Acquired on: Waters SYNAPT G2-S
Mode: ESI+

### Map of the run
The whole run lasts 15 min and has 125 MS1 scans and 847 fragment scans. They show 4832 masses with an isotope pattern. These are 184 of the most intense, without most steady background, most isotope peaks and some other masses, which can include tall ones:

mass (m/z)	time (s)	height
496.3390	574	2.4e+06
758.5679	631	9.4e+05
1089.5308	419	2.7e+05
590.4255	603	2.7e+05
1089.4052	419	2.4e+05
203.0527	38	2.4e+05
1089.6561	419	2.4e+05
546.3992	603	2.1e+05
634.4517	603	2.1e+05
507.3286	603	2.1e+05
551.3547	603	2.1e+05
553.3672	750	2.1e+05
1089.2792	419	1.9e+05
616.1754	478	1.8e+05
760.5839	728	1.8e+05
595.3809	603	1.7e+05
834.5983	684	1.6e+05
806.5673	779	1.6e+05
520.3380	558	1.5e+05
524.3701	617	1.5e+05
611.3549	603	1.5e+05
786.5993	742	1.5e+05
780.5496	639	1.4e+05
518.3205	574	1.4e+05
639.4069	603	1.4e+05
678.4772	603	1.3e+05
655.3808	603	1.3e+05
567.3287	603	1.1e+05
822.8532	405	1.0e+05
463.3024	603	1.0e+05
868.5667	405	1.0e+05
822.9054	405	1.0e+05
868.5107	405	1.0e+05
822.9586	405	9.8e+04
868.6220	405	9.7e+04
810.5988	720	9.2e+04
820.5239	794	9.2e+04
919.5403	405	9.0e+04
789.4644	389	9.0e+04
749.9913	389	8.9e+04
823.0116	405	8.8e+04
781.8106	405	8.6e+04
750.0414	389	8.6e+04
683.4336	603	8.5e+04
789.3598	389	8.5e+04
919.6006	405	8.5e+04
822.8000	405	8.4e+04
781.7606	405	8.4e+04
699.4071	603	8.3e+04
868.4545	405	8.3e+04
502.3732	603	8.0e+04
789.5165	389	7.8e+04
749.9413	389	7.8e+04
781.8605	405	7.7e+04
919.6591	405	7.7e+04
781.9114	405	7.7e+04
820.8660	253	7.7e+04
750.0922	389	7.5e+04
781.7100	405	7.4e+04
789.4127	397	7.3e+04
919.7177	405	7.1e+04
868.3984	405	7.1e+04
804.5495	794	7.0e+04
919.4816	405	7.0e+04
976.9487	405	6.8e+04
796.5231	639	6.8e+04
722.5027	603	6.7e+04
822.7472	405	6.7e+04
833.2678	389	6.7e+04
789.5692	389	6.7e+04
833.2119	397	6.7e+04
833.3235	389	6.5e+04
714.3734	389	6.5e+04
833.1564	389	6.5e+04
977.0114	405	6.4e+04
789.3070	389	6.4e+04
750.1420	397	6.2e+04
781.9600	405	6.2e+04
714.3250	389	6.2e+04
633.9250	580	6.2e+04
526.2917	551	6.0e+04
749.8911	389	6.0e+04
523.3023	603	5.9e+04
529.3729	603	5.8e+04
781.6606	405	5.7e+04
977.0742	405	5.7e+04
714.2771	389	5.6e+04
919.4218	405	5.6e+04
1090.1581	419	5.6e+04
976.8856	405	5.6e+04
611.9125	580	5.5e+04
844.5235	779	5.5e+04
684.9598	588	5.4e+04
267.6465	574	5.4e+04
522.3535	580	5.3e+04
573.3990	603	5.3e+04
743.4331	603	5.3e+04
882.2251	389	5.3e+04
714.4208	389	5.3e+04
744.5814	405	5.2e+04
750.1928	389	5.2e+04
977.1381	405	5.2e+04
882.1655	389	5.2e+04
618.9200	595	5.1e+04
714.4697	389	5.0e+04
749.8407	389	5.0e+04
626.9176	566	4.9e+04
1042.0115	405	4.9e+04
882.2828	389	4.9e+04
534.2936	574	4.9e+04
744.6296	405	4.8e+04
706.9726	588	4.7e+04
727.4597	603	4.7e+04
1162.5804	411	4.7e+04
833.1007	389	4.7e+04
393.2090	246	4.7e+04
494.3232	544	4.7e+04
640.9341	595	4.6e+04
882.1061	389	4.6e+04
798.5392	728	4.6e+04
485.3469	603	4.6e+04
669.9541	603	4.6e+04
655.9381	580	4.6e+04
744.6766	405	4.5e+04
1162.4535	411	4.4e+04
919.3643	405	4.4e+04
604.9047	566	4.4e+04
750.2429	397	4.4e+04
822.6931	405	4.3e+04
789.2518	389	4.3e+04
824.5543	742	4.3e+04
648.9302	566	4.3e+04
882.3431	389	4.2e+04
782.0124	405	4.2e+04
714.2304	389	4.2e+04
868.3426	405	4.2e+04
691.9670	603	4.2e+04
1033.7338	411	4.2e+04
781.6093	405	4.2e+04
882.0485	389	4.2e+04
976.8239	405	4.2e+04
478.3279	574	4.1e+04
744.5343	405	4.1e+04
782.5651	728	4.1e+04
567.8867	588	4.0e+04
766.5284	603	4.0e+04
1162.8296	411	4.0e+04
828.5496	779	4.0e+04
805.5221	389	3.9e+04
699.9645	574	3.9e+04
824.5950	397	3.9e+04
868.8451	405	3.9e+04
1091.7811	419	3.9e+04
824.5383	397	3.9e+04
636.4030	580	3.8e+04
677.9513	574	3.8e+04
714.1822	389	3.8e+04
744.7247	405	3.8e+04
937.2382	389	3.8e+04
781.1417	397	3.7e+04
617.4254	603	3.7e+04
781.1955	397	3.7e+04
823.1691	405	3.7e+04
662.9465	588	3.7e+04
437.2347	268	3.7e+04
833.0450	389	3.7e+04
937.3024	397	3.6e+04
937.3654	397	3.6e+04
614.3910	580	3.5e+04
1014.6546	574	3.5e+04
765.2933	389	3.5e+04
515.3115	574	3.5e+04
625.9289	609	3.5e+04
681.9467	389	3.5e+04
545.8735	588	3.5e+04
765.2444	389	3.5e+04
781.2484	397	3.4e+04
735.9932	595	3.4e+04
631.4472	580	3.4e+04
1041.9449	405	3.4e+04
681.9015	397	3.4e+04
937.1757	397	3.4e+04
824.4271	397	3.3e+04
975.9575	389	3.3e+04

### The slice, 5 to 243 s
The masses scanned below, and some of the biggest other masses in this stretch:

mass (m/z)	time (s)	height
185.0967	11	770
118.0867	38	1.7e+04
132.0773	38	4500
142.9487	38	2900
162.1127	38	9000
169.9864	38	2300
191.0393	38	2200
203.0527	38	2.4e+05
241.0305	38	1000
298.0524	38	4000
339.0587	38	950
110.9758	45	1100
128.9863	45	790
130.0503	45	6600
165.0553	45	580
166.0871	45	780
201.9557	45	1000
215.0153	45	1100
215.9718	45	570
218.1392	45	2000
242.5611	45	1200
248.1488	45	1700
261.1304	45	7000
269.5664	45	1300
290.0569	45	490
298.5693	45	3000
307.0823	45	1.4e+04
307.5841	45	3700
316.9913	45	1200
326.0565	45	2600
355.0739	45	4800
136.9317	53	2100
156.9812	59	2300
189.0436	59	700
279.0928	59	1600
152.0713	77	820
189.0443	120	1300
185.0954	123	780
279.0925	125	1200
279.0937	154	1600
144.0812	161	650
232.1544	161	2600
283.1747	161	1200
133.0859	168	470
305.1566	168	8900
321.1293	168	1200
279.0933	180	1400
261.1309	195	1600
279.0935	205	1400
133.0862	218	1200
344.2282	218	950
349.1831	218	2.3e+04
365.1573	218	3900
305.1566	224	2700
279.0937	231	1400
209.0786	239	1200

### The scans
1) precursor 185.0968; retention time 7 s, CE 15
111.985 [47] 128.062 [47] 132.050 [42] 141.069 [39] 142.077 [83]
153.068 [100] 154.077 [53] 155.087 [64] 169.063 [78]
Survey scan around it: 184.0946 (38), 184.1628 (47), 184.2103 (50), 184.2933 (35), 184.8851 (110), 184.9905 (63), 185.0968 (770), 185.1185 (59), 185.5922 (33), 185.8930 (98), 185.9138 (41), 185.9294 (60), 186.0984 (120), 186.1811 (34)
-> Best ion formula, uncertain: C13H13O+.
Annotated peaks:
m/z 141.069 C11H9+
m/z 155.087 C12H11+
Possible structures for C13H12O [M+H]+ (probability):
0.17 1-methoxy-2-phenylbenzene, COc1ccccc1-c1ccccc1
0.83 not listed

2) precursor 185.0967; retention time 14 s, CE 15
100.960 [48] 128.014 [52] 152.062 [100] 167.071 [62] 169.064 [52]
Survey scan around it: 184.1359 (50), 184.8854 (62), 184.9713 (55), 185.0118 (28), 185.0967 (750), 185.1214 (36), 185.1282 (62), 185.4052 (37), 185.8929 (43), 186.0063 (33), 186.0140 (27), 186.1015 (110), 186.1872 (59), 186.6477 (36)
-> Best ion formula, uncertain: C13H13O+. A better scan would help confirm this. Some main peaks are unassigned, so the spectrum may be mixed.

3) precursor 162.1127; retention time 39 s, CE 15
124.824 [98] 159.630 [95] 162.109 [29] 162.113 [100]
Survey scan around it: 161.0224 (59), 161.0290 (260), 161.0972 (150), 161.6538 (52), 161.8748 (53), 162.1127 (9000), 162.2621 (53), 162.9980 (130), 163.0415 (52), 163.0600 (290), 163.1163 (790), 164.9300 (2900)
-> Ion formula C7H16NO3+; adduct and structure open. A better scan would help confirm this. Some main peaks are unassigned, so the spectrum may be mixed.

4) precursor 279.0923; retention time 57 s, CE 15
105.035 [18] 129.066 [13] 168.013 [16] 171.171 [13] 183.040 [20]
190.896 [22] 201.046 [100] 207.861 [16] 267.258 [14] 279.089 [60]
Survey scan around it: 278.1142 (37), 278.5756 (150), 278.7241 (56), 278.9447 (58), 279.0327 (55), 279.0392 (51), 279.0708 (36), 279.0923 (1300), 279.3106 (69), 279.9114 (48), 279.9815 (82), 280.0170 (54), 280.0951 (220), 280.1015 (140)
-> [M+H]+ of C18H15OP; best candidate, uncertain: Triphenylphosphine oxide, O=P(c1ccccc1)(c1ccccc1)c1ccccc1. Likely class: Benzene and substituted derivatives.
Annotated peaks:
m/z 201.046 C12H10OP+
Possible structures for C18H15OP [M+H]+ (probability):
0.64 Triphenylphosphine oxide, O=P(c1ccccc1)(c1ccccc1)c1ccccc1
0.36 not listed

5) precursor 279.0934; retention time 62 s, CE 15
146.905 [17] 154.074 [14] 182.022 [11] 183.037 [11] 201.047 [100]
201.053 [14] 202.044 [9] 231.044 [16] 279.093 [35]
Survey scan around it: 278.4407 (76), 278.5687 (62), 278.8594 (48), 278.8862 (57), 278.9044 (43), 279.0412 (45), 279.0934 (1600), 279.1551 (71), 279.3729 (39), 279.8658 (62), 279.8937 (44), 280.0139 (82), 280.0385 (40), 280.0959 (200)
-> [M+H]+ of C18H15OP; a weak lead is Triphenylphosphine oxide, O=P(c1ccccc1)(c1ccccc1)c1ccccc1 or something close to it.
Annotated peaks:
m/z 201.047 C12H10OP+
m/z 279.093 precursor
Possible structures for C18H15OP [M+H]+ (probability):
0.34 Triphenylphosphine oxide, O=P(c1ccccc1)(c1ccccc1)c1ccccc1
0.66 not listed

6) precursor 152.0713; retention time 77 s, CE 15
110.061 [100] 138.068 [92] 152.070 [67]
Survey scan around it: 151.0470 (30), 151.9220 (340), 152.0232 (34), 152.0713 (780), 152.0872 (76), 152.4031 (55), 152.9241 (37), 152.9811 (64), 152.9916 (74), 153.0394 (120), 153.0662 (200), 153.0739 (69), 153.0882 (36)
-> Best ion formula, uncertain: C8H10NO2+. Another ion of the same compound would help confirm this.
Annotated peaks:
m/z 110.061 C6H8NO+
m/z 152.070 precursor

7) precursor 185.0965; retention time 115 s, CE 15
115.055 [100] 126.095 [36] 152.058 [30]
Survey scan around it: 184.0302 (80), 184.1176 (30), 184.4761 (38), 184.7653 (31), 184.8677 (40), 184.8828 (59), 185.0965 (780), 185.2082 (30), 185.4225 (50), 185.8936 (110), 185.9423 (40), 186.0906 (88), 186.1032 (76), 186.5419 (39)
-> Best ion formula, uncertain: C13H13O+.
Annotated peaks:
m/z 115.055 C9H7+
Possible structures for C13H12O [M+H]+ (probability):
0.07 1-Methyl-4-phenoxybenzene, Cc1ccc(Oc2ccccc2)cc1
0.03 1-naphthalen-2-ylpropan-1-one, CCC(=O)c1ccc2ccccc2c1
0.90 not listed

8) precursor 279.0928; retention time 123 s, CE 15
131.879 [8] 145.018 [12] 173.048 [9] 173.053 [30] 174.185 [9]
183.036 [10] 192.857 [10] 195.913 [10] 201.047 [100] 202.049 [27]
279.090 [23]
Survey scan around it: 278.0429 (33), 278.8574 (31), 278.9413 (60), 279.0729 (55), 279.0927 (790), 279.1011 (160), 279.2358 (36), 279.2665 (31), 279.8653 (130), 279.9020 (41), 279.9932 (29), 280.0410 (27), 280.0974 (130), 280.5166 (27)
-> Likely Triphenylphosphine oxide, O=P(c1ccccc1)(c1ccccc1)c1ccccc1 (C18H15OP, [M+H]+). Likely class: Benzene and substituted derivatives. A better scan would help confirm this.
Annotated peaks:
m/z 201.047 C12H10OP+
m/z 279.090 precursor
Possible structures for C18H15OP [M+H]+ (probability):
0.74 Triphenylphosphine oxide, O=P(c1ccccc1)(c1ccccc1)c1ccccc1
0.26 not listed

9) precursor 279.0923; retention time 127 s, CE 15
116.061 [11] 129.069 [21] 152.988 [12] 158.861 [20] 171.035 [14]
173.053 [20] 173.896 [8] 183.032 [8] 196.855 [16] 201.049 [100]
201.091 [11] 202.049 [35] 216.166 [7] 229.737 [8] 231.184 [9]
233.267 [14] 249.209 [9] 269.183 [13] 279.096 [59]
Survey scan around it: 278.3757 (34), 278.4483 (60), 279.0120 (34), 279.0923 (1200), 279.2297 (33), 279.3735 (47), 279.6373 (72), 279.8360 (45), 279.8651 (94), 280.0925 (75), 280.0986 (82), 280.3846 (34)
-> Ion formula C18H16OP+; adduct and structure open. Some main peaks are unassigned, so the spectrum may be mixed.

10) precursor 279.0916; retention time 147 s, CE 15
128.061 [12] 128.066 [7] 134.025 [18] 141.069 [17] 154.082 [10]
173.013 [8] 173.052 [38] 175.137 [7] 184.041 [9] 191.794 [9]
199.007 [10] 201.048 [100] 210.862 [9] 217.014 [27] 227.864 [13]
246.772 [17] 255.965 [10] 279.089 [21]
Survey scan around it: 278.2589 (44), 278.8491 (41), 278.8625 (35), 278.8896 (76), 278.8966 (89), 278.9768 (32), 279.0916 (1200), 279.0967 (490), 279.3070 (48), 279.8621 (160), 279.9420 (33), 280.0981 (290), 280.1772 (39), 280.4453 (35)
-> Likely Triphenylphosphine oxide, O=P(c1ccccc1)(c1ccccc1)c1ccccc1 (C18H15OP, [M+H]+). A better scan would help confirm this.
Annotated peaks:
m/z 201.048 C12H10OP+
Possible structures for C18H15OP [M+H]+ (probability):
0.74 Triphenylphosphine oxide, O=P(c1ccccc1)(c1ccccc1)c1ccccc1
0.26 not listed

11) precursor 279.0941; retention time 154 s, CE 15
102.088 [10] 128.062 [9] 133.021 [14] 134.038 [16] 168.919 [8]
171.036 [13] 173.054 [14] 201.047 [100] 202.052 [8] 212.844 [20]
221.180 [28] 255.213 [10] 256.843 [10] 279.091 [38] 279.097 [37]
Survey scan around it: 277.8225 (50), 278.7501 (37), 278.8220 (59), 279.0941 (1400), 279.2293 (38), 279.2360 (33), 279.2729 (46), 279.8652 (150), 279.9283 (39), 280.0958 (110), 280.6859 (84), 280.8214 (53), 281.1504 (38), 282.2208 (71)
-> Likely Triphenylphosphine oxide, O=P(c1ccccc1)(c1ccccc1)c1ccccc1 (C18H15OP, [M+H]+).
Annotated peaks:
m/z 201.047 C12H10OP+
m/z 279.091 precursor
Possible structures for C18H15OP [M+H]+ (probability):
0.79 Triphenylphosphine oxide, O=P(c1ccccc1)(c1ccccc1)c1ccccc1
0.21 not listed

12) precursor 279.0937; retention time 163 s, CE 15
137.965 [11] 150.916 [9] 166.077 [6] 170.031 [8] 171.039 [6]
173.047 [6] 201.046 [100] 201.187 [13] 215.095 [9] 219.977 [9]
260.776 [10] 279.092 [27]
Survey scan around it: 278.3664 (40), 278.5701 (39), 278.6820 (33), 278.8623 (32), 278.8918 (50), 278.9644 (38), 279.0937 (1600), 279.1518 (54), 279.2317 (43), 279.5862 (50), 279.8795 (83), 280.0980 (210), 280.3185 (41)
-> [M+H]+ of C18H15OP; best candidate, uncertain: Triphenylphosphine oxide, O=P(c1ccccc1)(c1ccccc1)c1ccccc1. Likely class: Benzene and substituted derivatives.
Annotated peaks:
m/z 201.046 C12H10OP+
m/z 279.092 precursor
Possible structures for C18H15OP [M+H]+ (probability):
0.64 Triphenylphosphine oxide, O=P(c1ccccc1)(c1ccccc1)c1ccccc1
0.05 2-diphenylphosphanylphenol, Oc1ccccc1P(c1ccccc1)c1ccccc1
0.04 5-phenyl-8,9-dihydrobenzo[b]phosphindole 5-oxide, O=P1(c2ccccc2)C2=C(CCC=C2)c2ccccc21
0.27 not listed

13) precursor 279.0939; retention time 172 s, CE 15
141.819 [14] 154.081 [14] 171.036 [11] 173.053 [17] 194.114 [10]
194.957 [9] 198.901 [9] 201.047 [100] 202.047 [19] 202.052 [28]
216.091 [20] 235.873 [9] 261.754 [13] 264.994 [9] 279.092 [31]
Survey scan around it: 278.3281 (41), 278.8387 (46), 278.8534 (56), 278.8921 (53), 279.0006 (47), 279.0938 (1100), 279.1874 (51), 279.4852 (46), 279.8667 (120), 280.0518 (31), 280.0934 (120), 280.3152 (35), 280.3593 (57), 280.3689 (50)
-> [M+H]+ of C18H15OP; best candidate, uncertain: Triphenylphosphine oxide, O=P(c1ccccc1)(c1ccccc1)c1ccccc1. Likely class: Benzene and substituted derivatives. A better scan would help confirm this.
Annotated peaks:
m/z 201.047 C12H10OP+
m/z 279.092 precursor
Possible structures for C18H15OP [M+H]+ (probability):
0.70 Triphenylphosphine oxide, O=P(c1ccccc1)(c1ccccc1)c1ccccc1
0.30 not listed

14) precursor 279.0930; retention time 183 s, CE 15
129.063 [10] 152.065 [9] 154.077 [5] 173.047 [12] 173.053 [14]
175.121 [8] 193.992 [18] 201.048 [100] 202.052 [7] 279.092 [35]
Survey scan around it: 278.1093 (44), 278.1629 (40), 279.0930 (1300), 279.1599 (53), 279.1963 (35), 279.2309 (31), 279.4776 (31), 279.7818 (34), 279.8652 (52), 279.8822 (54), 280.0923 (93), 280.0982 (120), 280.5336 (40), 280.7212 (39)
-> [M+H]+ of C18H15OP; best candidate, uncertain: Triphenylphosphine oxide, O=P(c1ccccc1)(c1ccccc1)c1ccccc1. Likely class: Benzene and substituted derivatives.
Annotated peaks:
m/z 201.048 C12H10OP+
m/z 279.092 precursor
Possible structures for C18H15OP [M+H]+ (probability):
0.64 Triphenylphosphine oxide, O=P(c1ccccc1)(c1ccccc1)c1ccccc1
0.36 not listed

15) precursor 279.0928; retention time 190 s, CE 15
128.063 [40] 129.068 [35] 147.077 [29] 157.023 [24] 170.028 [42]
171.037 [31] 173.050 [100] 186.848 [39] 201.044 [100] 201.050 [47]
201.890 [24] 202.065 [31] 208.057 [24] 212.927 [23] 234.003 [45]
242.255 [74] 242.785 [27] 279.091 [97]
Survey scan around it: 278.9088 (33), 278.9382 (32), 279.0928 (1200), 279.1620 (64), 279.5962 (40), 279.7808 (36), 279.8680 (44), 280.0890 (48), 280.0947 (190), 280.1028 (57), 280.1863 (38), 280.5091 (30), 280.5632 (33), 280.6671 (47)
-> Best ion formula, uncertain: C18H16OP+. Some main peaks are unassigned, so the spectrum may be mixed.

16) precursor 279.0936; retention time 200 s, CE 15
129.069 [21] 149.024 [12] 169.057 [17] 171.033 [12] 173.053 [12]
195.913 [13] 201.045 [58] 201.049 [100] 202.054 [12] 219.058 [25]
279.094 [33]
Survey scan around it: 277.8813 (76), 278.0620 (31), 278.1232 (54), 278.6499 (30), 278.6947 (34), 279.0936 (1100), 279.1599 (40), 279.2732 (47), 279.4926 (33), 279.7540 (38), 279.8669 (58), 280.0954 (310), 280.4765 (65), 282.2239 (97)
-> Ion formula C18H16OP+; adduct and structure open. A better scan would help confirm this. Some main peaks are unassigned, so the spectrum may be mixed.

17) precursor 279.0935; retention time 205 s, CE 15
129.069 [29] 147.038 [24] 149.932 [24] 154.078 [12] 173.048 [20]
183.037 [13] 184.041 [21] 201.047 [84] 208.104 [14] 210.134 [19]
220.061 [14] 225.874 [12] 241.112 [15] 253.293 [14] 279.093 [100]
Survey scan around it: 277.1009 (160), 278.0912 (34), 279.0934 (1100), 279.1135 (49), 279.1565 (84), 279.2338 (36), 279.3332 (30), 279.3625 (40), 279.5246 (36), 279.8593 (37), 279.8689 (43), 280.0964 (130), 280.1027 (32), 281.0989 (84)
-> [M+H]+ of C18H15OP; best candidate, uncertain: Triphenylphosphine oxide, O=P(c1ccccc1)(c1ccccc1)c1ccccc1.

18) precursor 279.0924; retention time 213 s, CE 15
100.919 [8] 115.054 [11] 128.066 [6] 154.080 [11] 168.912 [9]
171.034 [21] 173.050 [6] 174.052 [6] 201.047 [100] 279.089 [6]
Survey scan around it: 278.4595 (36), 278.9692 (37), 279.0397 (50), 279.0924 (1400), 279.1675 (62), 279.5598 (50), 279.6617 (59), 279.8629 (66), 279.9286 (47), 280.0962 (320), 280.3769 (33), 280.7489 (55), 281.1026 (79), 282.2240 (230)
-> [M+H]+ of C18H15OP; best candidate, uncertain: Triphenylphosphine oxide, O=P(c1ccccc1)(c1ccccc1)c1ccccc1. Likely class: Benzene and substituted derivatives. A better scan would help confirm this.
Annotated peaks:
m/z 201.047 C12H10OP+
Possible structures for C18H15OP [M+H]+ (probability):
0.62 Triphenylphosphine oxide, O=P(c1ccccc1)(c1ccccc1)c1ccccc1
0.38 not listed

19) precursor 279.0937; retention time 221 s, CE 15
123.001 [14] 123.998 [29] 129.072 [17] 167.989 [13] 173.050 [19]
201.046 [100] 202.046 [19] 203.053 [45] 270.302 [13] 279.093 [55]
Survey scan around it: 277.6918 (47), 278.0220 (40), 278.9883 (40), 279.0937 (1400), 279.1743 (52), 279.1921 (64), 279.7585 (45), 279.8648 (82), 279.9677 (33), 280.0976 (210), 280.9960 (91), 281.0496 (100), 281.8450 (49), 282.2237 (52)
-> [M+H]+ of C18H15OP; best candidate, uncertain: Triphenylphosphine oxide, O=P(c1ccccc1)(c1ccccc1)c1ccccc1.

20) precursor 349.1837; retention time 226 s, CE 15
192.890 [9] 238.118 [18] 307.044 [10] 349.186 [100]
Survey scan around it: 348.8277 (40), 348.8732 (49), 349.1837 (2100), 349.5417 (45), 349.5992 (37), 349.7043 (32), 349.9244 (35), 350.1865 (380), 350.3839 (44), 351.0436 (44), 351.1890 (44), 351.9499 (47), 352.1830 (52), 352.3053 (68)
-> Best ion formula, uncertain: C18H23F2N4O+.

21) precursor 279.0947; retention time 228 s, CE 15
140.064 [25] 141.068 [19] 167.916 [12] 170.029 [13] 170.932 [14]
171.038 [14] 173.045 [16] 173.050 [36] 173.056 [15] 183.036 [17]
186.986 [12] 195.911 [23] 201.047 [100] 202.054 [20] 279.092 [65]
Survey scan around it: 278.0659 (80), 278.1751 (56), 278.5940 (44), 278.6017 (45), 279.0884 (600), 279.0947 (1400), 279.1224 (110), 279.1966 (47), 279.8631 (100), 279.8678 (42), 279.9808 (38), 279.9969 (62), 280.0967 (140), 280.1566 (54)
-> Likely Triphenylphosphine oxide, O=P(c1ccccc1)(c1ccccc1)c1ccccc1 (C18H15OP, [M+H]+).

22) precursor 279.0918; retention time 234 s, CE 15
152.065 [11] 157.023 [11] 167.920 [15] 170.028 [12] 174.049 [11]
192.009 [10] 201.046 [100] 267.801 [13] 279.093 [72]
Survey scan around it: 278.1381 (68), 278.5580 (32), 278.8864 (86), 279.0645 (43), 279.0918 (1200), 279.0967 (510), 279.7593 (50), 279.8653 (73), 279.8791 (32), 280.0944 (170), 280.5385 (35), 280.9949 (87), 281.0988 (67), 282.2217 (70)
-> [M+H]+ of C18H15OP; best candidate, uncertain: Triphenylphosphine oxide, O=P(c1ccccc1)(c1ccccc1)c1ccccc1.
Annotated peaks:
m/z 201.046 C12H10OP+
m/z 279.093 precursor
Possible structures for C18H15OP [M+H]+ (probability):
0.62 Triphenylphosphine oxide, O=P(c1ccccc1)(c1ccccc1)c1ccccc1
0.38 not listed

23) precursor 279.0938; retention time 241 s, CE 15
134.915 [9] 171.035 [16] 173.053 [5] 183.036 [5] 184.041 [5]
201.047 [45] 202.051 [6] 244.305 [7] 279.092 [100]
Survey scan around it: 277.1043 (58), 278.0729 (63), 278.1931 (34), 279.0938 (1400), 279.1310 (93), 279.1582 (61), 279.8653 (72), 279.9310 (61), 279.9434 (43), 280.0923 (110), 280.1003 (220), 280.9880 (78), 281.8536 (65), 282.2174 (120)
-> [M+H]+ of C18H15OP; a weak lead is Triphenylphosphine oxide, O=P(c1ccccc1)(c1ccccc1)c1ccccc1 or something close to it. Likely class: Benzene and substituted derivatives.
Annotated peaks:
m/z 201.047 C12H10OP+
m/z 279.092 precursor
Possible structures for C18H15OP [M+H]+ (probability):
0.36 Triphenylphosphine oxide, O=P(c1ccccc1)(c1ccccc1)c1ccccc1
0.64 not listed

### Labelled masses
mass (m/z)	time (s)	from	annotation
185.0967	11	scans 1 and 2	tentatively C13H13O+
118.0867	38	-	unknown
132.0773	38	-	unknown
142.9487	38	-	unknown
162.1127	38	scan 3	probably C7H16NO3+ (the spectrum may be mixed)
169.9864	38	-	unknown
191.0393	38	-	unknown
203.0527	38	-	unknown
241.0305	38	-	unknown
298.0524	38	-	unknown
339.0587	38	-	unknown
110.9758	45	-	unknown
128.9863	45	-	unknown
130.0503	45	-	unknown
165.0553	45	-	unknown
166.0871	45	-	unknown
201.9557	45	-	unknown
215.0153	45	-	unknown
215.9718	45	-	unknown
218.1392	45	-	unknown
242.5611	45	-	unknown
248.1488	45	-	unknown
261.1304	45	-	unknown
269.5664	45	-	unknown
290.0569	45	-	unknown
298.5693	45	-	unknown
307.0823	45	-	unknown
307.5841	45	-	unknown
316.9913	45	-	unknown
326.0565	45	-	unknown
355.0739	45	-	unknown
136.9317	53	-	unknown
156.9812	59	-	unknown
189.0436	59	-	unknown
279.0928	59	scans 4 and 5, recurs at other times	tentatively Triphenylphosphine oxide, C18H15OP [M+H]+, usually a lab contaminant (perhaps background, or a peak's tail)
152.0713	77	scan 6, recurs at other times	tentatively C8H10NO2+ (perhaps background, or a peak's tail)
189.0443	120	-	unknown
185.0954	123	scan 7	tentatively C13H13O+
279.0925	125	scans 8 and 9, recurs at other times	likely Triphenylphosphine oxide, C18H15OP [M+H]+, usually a lab contaminant (perhaps background, or a peak's tail)
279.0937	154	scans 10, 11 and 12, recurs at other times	likely Triphenylphosphine oxide, C18H15OP [M+H]+, usually a lab contaminant (perhaps background, or a peak's tail)
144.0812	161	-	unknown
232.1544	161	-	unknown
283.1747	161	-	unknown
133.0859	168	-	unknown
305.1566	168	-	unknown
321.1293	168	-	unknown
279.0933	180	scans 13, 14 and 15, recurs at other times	tentatively Triphenylphosphine oxide, C18H15OP [M+H]+, usually a lab contaminant (perhaps background, or a peak's tail)
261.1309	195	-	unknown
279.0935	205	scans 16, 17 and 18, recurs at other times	tentatively Triphenylphosphine oxide, C18H15OP [M+H]+, usually a lab contaminant (perhaps background, or a peak's tail)
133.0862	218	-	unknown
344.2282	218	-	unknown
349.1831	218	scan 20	tentatively C18H23F2N4O+
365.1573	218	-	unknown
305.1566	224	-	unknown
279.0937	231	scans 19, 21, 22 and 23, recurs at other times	likely Triphenylphosphine oxide, C18H15OP [M+H]+, usually a lab contaminant (perhaps background, or a peak's tail)
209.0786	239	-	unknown